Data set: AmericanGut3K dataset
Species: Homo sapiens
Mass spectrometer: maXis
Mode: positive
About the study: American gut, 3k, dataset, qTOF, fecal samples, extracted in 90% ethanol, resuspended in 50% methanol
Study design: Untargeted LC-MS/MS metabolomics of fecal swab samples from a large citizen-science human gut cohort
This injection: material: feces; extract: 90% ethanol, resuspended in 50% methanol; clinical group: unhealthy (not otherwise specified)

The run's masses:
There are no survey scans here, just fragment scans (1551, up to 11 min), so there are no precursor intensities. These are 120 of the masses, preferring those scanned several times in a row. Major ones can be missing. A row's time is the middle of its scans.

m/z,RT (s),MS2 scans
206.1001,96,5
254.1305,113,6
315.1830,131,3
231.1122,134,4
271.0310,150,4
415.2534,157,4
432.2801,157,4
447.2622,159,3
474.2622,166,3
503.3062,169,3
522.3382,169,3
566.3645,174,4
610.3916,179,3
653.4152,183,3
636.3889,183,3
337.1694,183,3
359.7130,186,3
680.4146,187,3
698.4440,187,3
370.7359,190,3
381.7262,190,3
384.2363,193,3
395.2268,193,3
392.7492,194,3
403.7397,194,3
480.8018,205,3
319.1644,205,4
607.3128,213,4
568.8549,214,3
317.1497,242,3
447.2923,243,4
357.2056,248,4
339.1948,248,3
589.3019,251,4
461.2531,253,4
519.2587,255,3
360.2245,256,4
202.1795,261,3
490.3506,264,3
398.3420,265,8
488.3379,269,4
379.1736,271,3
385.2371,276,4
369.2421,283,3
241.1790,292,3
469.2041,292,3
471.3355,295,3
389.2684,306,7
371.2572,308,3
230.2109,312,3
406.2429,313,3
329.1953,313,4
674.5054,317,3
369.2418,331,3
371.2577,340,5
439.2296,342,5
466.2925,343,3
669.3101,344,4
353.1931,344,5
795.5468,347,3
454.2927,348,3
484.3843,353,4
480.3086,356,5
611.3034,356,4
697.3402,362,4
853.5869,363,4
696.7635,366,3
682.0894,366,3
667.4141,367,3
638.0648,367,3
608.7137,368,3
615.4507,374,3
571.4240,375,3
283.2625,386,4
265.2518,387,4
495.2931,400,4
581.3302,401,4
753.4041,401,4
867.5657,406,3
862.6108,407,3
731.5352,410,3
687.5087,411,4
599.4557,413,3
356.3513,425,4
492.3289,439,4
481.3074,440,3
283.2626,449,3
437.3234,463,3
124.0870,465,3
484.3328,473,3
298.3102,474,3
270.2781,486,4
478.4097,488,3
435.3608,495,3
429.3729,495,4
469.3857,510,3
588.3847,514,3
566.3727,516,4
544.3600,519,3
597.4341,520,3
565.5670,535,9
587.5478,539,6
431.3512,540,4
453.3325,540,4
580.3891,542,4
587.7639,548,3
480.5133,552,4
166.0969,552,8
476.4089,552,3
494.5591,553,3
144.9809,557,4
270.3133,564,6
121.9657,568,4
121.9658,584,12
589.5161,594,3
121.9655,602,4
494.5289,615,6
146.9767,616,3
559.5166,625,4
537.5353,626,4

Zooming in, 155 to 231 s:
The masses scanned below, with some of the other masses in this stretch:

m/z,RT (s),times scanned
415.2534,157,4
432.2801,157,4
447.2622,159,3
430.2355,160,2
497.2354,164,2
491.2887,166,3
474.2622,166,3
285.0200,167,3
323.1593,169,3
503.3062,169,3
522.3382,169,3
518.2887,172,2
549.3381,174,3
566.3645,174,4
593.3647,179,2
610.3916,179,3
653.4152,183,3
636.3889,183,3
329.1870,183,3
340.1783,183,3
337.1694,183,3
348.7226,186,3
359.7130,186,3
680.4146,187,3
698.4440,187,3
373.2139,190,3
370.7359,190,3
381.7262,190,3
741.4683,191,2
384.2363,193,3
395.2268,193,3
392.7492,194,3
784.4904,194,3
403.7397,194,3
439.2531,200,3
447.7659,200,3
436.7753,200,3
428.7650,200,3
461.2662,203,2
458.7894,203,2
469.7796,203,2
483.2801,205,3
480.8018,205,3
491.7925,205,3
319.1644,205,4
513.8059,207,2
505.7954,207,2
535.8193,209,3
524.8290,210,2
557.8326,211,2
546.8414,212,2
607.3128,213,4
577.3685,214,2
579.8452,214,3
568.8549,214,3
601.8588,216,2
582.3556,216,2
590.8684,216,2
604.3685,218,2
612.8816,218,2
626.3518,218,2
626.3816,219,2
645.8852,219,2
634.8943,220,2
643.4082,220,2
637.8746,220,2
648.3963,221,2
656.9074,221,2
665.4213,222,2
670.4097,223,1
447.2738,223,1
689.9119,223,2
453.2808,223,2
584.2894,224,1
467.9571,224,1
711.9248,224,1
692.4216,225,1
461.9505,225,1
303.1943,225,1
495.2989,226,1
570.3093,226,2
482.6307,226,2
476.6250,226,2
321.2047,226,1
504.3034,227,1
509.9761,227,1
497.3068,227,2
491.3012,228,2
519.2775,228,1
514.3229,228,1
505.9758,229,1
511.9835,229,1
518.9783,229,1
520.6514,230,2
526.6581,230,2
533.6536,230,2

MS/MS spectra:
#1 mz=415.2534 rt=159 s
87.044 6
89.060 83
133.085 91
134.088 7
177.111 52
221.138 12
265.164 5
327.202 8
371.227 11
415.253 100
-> [M+H]+ of Nonaethylene glycol (C18H38O10); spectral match. OCCOCCOCCOCCOCCOCCOCCOCCOCCO Regioisomers cannot be ruled out by MS2. Compound class: Organic oxygen compounds > Organooxygen compounds.
Assigned peaks: 87.044 C4H7O2+; 89.060 C4H9O2+ (piece *CCOCCO); 133.085 C6H13O3+ (piece *CCOCCOCCO); 177.111 C8H17O4+ (piece *CCOCCOCCOCCO); 221.138 C10H21O5+ (piece *CCOCCOCCOCCOCCO); 265.164 C12H25O6+ (piece *CCOCCOCCOCCOCCOCCO); 327.202 C14H31O8+ (piece *OCCOCCOCCOCCOCCOCCOCCO); 371.227 C16H35O9+; 415.253 C18H39O10+ (precursor)

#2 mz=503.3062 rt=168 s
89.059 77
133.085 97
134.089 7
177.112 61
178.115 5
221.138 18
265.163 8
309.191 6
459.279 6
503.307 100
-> Neutral formula C22H46O12 ([M+H]+); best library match undecaethylene glycol, SMILES OCCOCCOCCOCCOCCOCCOCCOCCOCCOCCOCCO.
Assigned peaks: 89.059 C4H9O2+ (piece *CCOCCO); 133.085 C6H13O3+ (piece *CCOCCOCCO); 177.112 C8H17O4+ (piece *CCOCCOCCOCCO); 221.138 C10H21O5+ (piece *CCOCCOCCOCCOCCO); 265.163 C12H25O6+ (piece *CCOCCOCCOCCOCCOCCO); 503.307 C22H47O12+ (precursor)

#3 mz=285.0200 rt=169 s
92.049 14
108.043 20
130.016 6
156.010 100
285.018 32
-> [M+H]+, C10H9ClN4O2S, Nc1ccc(S(=O)(=O)Nc2ccc(Cl)nn2)cc1, Sulfachloropyridazine [level 2].
Assigned peaks: 92.049 C6H6N+ (piece *c1ccc(N)cc1); 108.043 C4H4N4+•; 130.016 C4H5ClN3+ (piece *Nc1ccc(Cl)nn1); 156.010 C6H6NO2S+ (piece *S(=O)(=O)c1ccc(N)cc1); 285.018 C10H10ClN4O2S+ (precursor)

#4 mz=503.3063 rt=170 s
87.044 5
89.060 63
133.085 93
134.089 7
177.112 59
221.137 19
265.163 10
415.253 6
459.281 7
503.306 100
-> Putatively undecaethylene glycol (C22H46O12, [M+H]+): OCCOCCOCCOCCOCCOCCOCCOCCOCCOCCOCCO. Belongs to Organic oxygen compounds > Organooxygen compounds.
Assigned peaks: 87.044 C4H7O2+; 89.060 C4H9O2+ (piece *CCOCCO); 133.085 C6H13O3+ (piece *CCOCCOCCO); 177.112 C8H17O4+ (piece *CCOCCOCCOCCO); 221.137 C10H21O5+ (piece *CCOCCOCCOCCOCCO); 265.163 C12H25O6+ (piece *CCOCCOCCOCCOCCOCCO); 503.306 C22H47O12+ (precursor)

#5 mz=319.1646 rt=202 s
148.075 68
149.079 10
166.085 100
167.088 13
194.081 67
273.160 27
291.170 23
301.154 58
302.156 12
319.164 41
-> Likely formula C17H22N2O4 ([M+H]+, ion C17H23N2O4+). (p = 0.96).
Assigned peaks: 148.075 C9H10NO+; 166.085 C9H12NO2+; 194.081 C10H12NO3+; 273.160 C16H21N2O2+; 291.170 C16H23N2O3+; 301.154 C17H21N2O3+; 319.164 C17H23N2O4+ (precursor)

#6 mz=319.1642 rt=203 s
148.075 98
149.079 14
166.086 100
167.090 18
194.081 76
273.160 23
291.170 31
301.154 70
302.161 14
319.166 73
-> Likely formula C17H22N2O4 ([M+H]+, ion C17H23N2O4+). (p = 0.95).
Assigned peaks: 148.075 C9H10NO+; 166.086 C9H12NO2+; 194.081 C10H12NO3+; 273.160 C16H21N2O2+; 291.170 C16H23N2O3+; 301.154 C17H21N2O3+; 302.161 C17H22N2O3+•; 319.166 C17H23N2O4+ (precursor)

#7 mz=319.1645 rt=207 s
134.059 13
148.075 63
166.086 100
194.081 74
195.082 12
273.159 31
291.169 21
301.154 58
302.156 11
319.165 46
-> Likely formula C17H22N2O4 ([M+H]+, ion C17H23N2O4+). (p = 0.95).
Assigned peaks: 134.059 C8H8NO+; 148.075 C9H10NO+; 166.086 C9H12NO2+; 194.081 C10H12NO3+; 273.159 C16H21N2O2+; 291.169 C16H23N2O3+; 301.154 C17H21N2O3+; 319.165 C17H23N2O4+ (precursor)

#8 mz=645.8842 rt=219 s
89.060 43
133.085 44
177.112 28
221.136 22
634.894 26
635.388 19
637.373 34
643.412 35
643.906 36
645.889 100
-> Low-mass fragments fit 89.060 C4H9O2+. Possible markers: 89.060 (polyethylene glycol unit). No confident formula. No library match.

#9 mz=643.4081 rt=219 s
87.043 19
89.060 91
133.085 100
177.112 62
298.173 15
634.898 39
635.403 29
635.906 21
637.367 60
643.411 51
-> Low-mass fragments fit 89.060 C4H9O2+, 87.043 C4H7O2+. Possible markers: 89.060 (polyethylene glycol unit). No confident formula. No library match.

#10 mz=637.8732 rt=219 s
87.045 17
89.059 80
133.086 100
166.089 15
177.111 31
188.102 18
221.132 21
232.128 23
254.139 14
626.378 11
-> Low-mass fragments fit 133.086 C6H13O3+, 89.059 C4H9O2+. Possible markers: 133.086 (polyethylene glycol unit), 89.059 (polyethylene glycol unit). No confident formula. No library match.

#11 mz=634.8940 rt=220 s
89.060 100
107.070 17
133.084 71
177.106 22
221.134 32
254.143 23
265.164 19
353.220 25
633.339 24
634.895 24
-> Low-mass fragments fit 107.070 C4H11O3+, 89.060 C4H9O2+. Possible markers: 89.060 (polyethylene glycol unit). No confident formula. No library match.

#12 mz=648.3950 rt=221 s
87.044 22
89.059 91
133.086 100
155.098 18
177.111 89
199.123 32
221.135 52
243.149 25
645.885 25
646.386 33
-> Best ion formula, uncertain: C32H58NO12+. This scan alone may not settle the call. (p = 0.80).
Assigned peaks: 87.044 C4H7O2+; 89.059 C4H9O2+; 133.086 C6H13O3+; 177.111 C8H17O4+

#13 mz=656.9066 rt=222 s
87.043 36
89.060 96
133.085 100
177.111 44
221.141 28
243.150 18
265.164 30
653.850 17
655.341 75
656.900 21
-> Low-mass fragments fit 89.060 C4H9O2+, 87.043 C4H7O2+. Possible markers: 89.060 (polyethylene glycol unit). No confident formula. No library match.

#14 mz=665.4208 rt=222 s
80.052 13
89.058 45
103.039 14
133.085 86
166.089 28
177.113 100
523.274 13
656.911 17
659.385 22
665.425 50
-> Best ion formula, uncertain: C32H66KO11+. This scan alone may not settle the call.

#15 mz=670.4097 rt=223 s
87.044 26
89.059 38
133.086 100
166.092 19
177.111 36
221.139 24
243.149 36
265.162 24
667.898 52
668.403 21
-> Low-mass fragments fit 89.059 C4H9O2+, 87.044 C4H7O2+. Possible markers: 89.059 (polyethylene glycol unit). No confident formula. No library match.

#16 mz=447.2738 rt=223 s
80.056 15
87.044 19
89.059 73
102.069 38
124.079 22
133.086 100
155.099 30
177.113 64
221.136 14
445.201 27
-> Best ion formula, uncertain: C26H39O6+. This scan alone may not settle the call. (p = 0.77).
Assigned peaks: 87.044 C4H7O2+

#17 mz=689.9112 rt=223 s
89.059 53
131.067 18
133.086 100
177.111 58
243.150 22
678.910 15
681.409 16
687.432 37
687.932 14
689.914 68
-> Low-mass fragments fit 133.086 C6H13O3+, 89.059 C4H9O2+. Possible markers: 133.086 (polyethylene glycol unit), 89.059 (polyethylene glycol unit). No confident formula. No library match.

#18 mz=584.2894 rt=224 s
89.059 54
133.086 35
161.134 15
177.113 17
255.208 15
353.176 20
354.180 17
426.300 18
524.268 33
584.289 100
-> Losses from the precursor: C2H4O2 to 524.268. Low-mass fragments fit 133.086 C6H13O3+, 89.059 C4H9O2+. Possible markers: 133.086 (polyethylene glycol unit), 89.059 (polyethylene glycol unit). No confident formula. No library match.

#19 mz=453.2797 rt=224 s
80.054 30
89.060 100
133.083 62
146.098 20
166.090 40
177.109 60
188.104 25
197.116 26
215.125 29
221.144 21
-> Low-mass fragments fit 89.060 C4H9O2+. Possible markers: 89.060 (polyethylene glycol unit). No confident formula. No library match.

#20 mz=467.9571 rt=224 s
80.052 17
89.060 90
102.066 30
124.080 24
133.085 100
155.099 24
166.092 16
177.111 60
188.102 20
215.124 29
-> Low-mass fragments fit 89.060 C4H9O2+. Possible markers: 89.060 (polyethylene glycol unit). No confident formula. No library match.

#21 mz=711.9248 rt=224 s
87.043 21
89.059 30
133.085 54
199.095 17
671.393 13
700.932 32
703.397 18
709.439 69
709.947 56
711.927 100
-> Low-mass fragments fit 89.059 C4H9O2+, 87.043 C4H7O2+. Possible markers: 89.059 (polyethylene glycol unit). No confident formula. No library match.

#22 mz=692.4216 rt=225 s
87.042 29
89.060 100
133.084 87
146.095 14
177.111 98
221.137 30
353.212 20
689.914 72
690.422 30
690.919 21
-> Best ion formula, uncertain: C34H62NO13+. (p = 0.63).
Assigned peaks: 89.060 C4H9O2+; 133.084 C6H13O3+; 177.111 C8H17O4+; 221.137 C10H21O5+; 353.212 C26H27N+•

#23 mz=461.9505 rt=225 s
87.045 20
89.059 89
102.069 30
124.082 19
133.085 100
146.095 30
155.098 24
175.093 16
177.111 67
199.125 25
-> Low-mass fragments fit 89.059 C4H9O2+. Possible markers: 89.059 (polyethylene glycol unit). No confident formula. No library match.

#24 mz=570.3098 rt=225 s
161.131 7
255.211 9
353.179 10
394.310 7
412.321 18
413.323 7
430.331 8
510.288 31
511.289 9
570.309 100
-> Likely formula C29H47NO8S ([M+H]+, ion C29H48NO8S+). (p = 0.93). Likely class: Steroids and steroid derivatives.
Assigned peaks: 161.131 C12H17+; 255.211 C19H27+; 353.179 C19H29O4S+; 510.288 C27H44NO6S+; 570.309 C29H48NO8S+ (precursor)

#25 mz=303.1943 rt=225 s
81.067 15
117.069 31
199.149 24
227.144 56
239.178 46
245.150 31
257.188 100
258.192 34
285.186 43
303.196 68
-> The ion is C19H27O3+.

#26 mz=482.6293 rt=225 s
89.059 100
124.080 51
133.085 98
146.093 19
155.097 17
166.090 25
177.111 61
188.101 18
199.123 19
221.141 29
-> Low-mass fragments fit 89.059 C4H9O2+. Possible markers: 89.059 (polyethylene glycol unit). No confident formula. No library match.

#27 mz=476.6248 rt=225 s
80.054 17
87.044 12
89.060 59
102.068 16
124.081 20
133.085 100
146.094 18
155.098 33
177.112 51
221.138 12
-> Low-mass fragments fit 89.060 C4H9O2+, 87.044 C4H7O2+. Possible markers: 89.060 (polyethylene glycol unit). No confident formula. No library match.

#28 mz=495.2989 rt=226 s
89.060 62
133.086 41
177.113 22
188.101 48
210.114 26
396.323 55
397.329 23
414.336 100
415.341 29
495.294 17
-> Low-mass fragments fit 133.086 C6H13O3+, 89.060 C4H9O2+. Possible markers: 133.086 (polyethylene glycol unit), 89.060 (polyethylene glycol unit). No confident formula. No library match.

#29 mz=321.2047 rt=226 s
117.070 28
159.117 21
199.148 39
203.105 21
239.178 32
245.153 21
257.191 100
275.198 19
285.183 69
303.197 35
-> Best ion formula, uncertain: C19H29O4+. This ion alone may not settle the call.

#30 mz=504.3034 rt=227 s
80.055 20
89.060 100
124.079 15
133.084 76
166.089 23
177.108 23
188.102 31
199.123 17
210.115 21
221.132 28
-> The ion is C21H46NO12+. This scan alone may not settle the call. Some main peaks are unassigned, so the spectrum may be mixed.

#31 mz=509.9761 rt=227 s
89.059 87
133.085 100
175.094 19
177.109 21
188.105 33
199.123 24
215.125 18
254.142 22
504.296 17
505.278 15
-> Low-mass fragments fit 89.059 C4H9O2+. Possible markers: 89.059 (polyethylene glycol unit). No confident formula. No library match.

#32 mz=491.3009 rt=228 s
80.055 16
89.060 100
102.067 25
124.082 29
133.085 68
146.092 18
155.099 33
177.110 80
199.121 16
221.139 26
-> Best ion formula, uncertain: C28H43O7+. This scan alone may not settle the call. (p = 0.77)

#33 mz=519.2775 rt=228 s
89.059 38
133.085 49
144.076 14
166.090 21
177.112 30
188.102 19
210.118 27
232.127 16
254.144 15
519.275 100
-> Best ion formula, uncertain: C25H43O11+. This scan alone may not settle the call.

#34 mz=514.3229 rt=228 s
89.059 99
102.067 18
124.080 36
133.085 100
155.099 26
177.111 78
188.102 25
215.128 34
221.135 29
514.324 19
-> Likely formula C23H44O11 ([M+NH4]+, ion C23H48NO11+). (p = 0.88).
Assigned peaks: 89.059 C4H9O2+; 133.085 C6H13O3+; 177.111 C8H17O4+; 215.128 C11H19O4+; 514.324 C23H48NO11+ (precursor)
Ranked candidates for C23H44O11 [M+NH4]+: O=C(O)CCCCCCCC(=O)OCCOCCOCCOCCOCCOCCOCCO (in silico) (18%); something else (82%)

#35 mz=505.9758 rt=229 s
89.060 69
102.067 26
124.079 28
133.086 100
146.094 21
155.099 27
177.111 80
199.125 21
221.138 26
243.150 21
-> Low-mass fragments fit 133.086 C6H13O3+, 89.060 C4H9O2+. Possible markers: 133.086 (polyethylene glycol unit), 89.060 (polyethylene glycol unit). No confident formula. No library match.

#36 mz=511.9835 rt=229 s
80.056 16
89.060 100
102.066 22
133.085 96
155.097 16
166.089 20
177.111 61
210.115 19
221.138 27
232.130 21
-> Low-mass fragments fit 89.060 C4H9O2+. Possible markers: 89.060 (polyethylene glycol unit). No confident formula. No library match.

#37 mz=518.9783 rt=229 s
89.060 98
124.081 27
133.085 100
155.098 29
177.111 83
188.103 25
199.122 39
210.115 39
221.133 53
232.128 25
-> Low-mass fragments fit 89.060 C4H9O2+. Possible markers: 89.060 (polyethylene glycol unit). No confident formula. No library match.

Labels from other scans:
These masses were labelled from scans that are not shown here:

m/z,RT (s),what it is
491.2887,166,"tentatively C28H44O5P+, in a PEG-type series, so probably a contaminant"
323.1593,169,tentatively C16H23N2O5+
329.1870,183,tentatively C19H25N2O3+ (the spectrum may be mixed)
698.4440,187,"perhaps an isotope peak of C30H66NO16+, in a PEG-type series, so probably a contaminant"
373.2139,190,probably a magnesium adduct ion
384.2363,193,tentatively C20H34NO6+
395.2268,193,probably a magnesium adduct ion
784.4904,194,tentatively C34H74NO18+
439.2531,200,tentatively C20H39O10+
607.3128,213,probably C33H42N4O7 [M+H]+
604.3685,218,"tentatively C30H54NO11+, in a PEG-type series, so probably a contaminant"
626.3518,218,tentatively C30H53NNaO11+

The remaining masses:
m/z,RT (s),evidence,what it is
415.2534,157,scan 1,"putatively Nonaethylene glycol, C18H38O10 [M+H]+, usually a lab contaminant"
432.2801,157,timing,"probably [M+NH4]+ of the molecule that gives 415.2534 (putatively Nonaethylene glycol), usually a lab contaminant"
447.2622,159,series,"likely an ethoxylated polymer, in a series 44.026 Da apart in neutral mass"
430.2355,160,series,"likely an ethoxylated polymer, in a series 44.026 Da apart in neutral mass"
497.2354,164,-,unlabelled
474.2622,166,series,"likely an ethoxylated polymer, in a series 44.026 Da apart in neutral mass"
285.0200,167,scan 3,"putatively Sulfachloropyridazine, C10H9ClN4O2S [M+H]+, often an added standard"
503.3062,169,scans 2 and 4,"putatively undecaethylene glycol, C22H46O12 [M+H]+, usually a lab contaminant"
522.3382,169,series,"likely an ethoxylated polymer, in a series 44.026 Da apart in neutral mass"
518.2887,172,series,"likely an ethoxylated polymer, in a series 44.026 Da apart in neutral mass"
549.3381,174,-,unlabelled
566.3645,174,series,"likely an ethoxylated polymer, in a series 44.026 Da apart in neutral mass"
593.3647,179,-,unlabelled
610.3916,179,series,"likely an ethoxylated polymer, in a series 44.026 Da apart in neutral mass"
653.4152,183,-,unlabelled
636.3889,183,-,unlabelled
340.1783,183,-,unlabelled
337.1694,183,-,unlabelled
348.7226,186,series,"likely an ethoxylated polymer, in a series 44.026 Da apart in neutral mass"
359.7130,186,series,"likely an ethoxylated polymer, in a series 44.026 Da apart in neutral mass"
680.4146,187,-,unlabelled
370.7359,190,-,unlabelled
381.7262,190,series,"likely an ethoxylated polymer, in a series 44.026 Da apart in neutral mass"
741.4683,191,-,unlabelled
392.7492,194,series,"likely an ethoxylated polymer, in a series 44.026 Da apart in neutral mass"
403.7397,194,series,"likely an ethoxylated polymer, in a series 44.026 Da apart in neutral mass"
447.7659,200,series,"likely an ethoxylated polymer, in a series 44.026 Da apart in neutral mass"
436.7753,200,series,"likely an ethoxylated polymer, in a series 44.026 Da apart in neutral mass"
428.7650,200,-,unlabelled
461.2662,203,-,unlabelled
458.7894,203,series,"likely an ethoxylated polymer, in a series 44.026 Da apart in neutral mass"
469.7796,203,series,"likely an ethoxylated polymer, in a series 44.026 Da apart in neutral mass"
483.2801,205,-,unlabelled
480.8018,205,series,"likely an ethoxylated polymer, in a series 44.026 Da apart in neutral mass"
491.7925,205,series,"likely an ethoxylated polymer, in a series 44.026 Da apart in neutral mass"
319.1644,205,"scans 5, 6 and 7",probably C17H22N2O4 [M+H]+
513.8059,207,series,"likely an ethoxylated polymer, in a series 44.026 Da apart in neutral mass"
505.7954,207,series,"likely an ethoxylated polymer, in a series 44.026 Da apart in neutral mass"
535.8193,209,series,"likely an ethoxylated polymer, in a series 44.026 Da apart in neutral mass"
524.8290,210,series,"likely an ethoxylated polymer, in a series 44.026 Da apart in neutral mass"
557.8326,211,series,"likely an ethoxylated polymer, in a series 44.026 Da apart in neutral mass"
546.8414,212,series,"likely an ethoxylated polymer, in a series 44.026 Da apart in neutral mass"
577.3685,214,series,"likely an ethoxylated polymer, in a series 44.026 Da apart in neutral mass"
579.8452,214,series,"likely an ethoxylated polymer, in a series 44.026 Da apart in neutral mass"
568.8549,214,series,"likely an ethoxylated polymer, in a series 44.026 Da apart in neutral mass"
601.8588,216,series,"likely an ethoxylated polymer, in a series 44.026 Da apart in neutral mass"
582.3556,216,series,"likely an ethoxylated polymer, in a series 44.026 Da apart in neutral mass"
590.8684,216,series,"likely an ethoxylated polymer, in a series 44.026 Da apart in neutral mass"
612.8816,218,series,"likely an ethoxylated polymer, in a series 44.026 Da apart in neutral mass"
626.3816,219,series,"likely an ethoxylated polymer, in a series 44.026 Da apart in neutral mass"
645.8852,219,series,"likely an ethoxylated polymer, in a series 44.026 Da apart in neutral mass"
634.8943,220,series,"likely an ethoxylated polymer, in a series 44.026 Da apart in neutral mass"
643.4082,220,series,"likely an ethoxylated polymer, in a series 44.026 Da apart in neutral mass"
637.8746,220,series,"likely an ethoxylated polymer, in a series 44.026 Da apart in neutral mass"
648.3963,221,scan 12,"tentatively C32H58NO12+, in a PEG-type series, so probably a contaminant"
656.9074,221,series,"likely an ethoxylated polymer, in a series 44.026 Da apart in neutral mass"
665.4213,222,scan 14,tentatively C32H66KO11+
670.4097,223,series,"likely an ethoxylated polymer, in a series 44.026 Da apart in neutral mass"
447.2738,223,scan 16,"tentatively C26H39O6+, in a PEG-type series, so probably a contaminant"
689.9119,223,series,"likely an ethoxylated polymer, in a series 44.026 Da apart in neutral mass"
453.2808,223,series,"likely an ethoxylated polymer, in a series 44.026 Da apart in neutral mass"
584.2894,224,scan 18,unlabelled
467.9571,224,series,"likely an ethoxylated polymer, in a series 44.026 Da apart in neutral mass"
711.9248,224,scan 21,unlabelled
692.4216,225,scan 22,"tentatively C34H62NO13+, in a PEG-type series, so probably a contaminant"
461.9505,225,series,"likely an ethoxylated polymer, in a series 44.026 Da apart in neutral mass"
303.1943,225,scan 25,probably C19H27O3+
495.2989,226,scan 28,unlabelled
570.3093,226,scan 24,probably C29H47NO8S [M+H]+
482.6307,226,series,"likely an ethoxylated polymer, in a series 44.026 Da apart in neutral mass"
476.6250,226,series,"likely an ethoxylated polymer, in a series 44.026 Da apart in neutral mass"
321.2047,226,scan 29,tentatively C19H29O4+
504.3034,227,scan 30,"probably C21H46NO12+ (the spectrum may be mixed), in a PEG-type series, so probably a contaminant"
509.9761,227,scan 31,unlabelled
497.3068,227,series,"likely an ethoxylated polymer, in a series 44.026 Da apart in neutral mass"
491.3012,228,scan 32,"tentatively C28H43O7+, in a PEG-type series, so probably a contaminant"
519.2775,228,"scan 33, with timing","tentatively C25H43O11+, though it may just be [M+Na]+ of the molecule that gives 514.3229 (C23H44O11)"
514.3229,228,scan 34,probably C23H44O11 [M+NH4]+
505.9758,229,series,"likely an ethoxylated polymer, in a series 44.026 Da apart in neutral mass"
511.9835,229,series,"likely an ethoxylated polymer, in a series 44.026 Da apart in neutral mass"
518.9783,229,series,"likely an ethoxylated polymer, in a series 44.026 Da apart in neutral mass"
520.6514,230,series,"likely an ethoxylated polymer, in a series 44.026 Da apart in neutral mass"
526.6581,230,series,"likely an ethoxylated polymer, in a series 44.026 Da apart in neutral mass"
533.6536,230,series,"likely an ethoxylated polymer, in a series 44.026 Da apart in neutral mass"

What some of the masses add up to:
- At 157 s, 2 masses probably come from one molecule, putatively Nonaethylene glycol (C18H38O10), usually a lab contaminant: 415.2534 [M+H]+ and 432.2801 [M+NH4]+.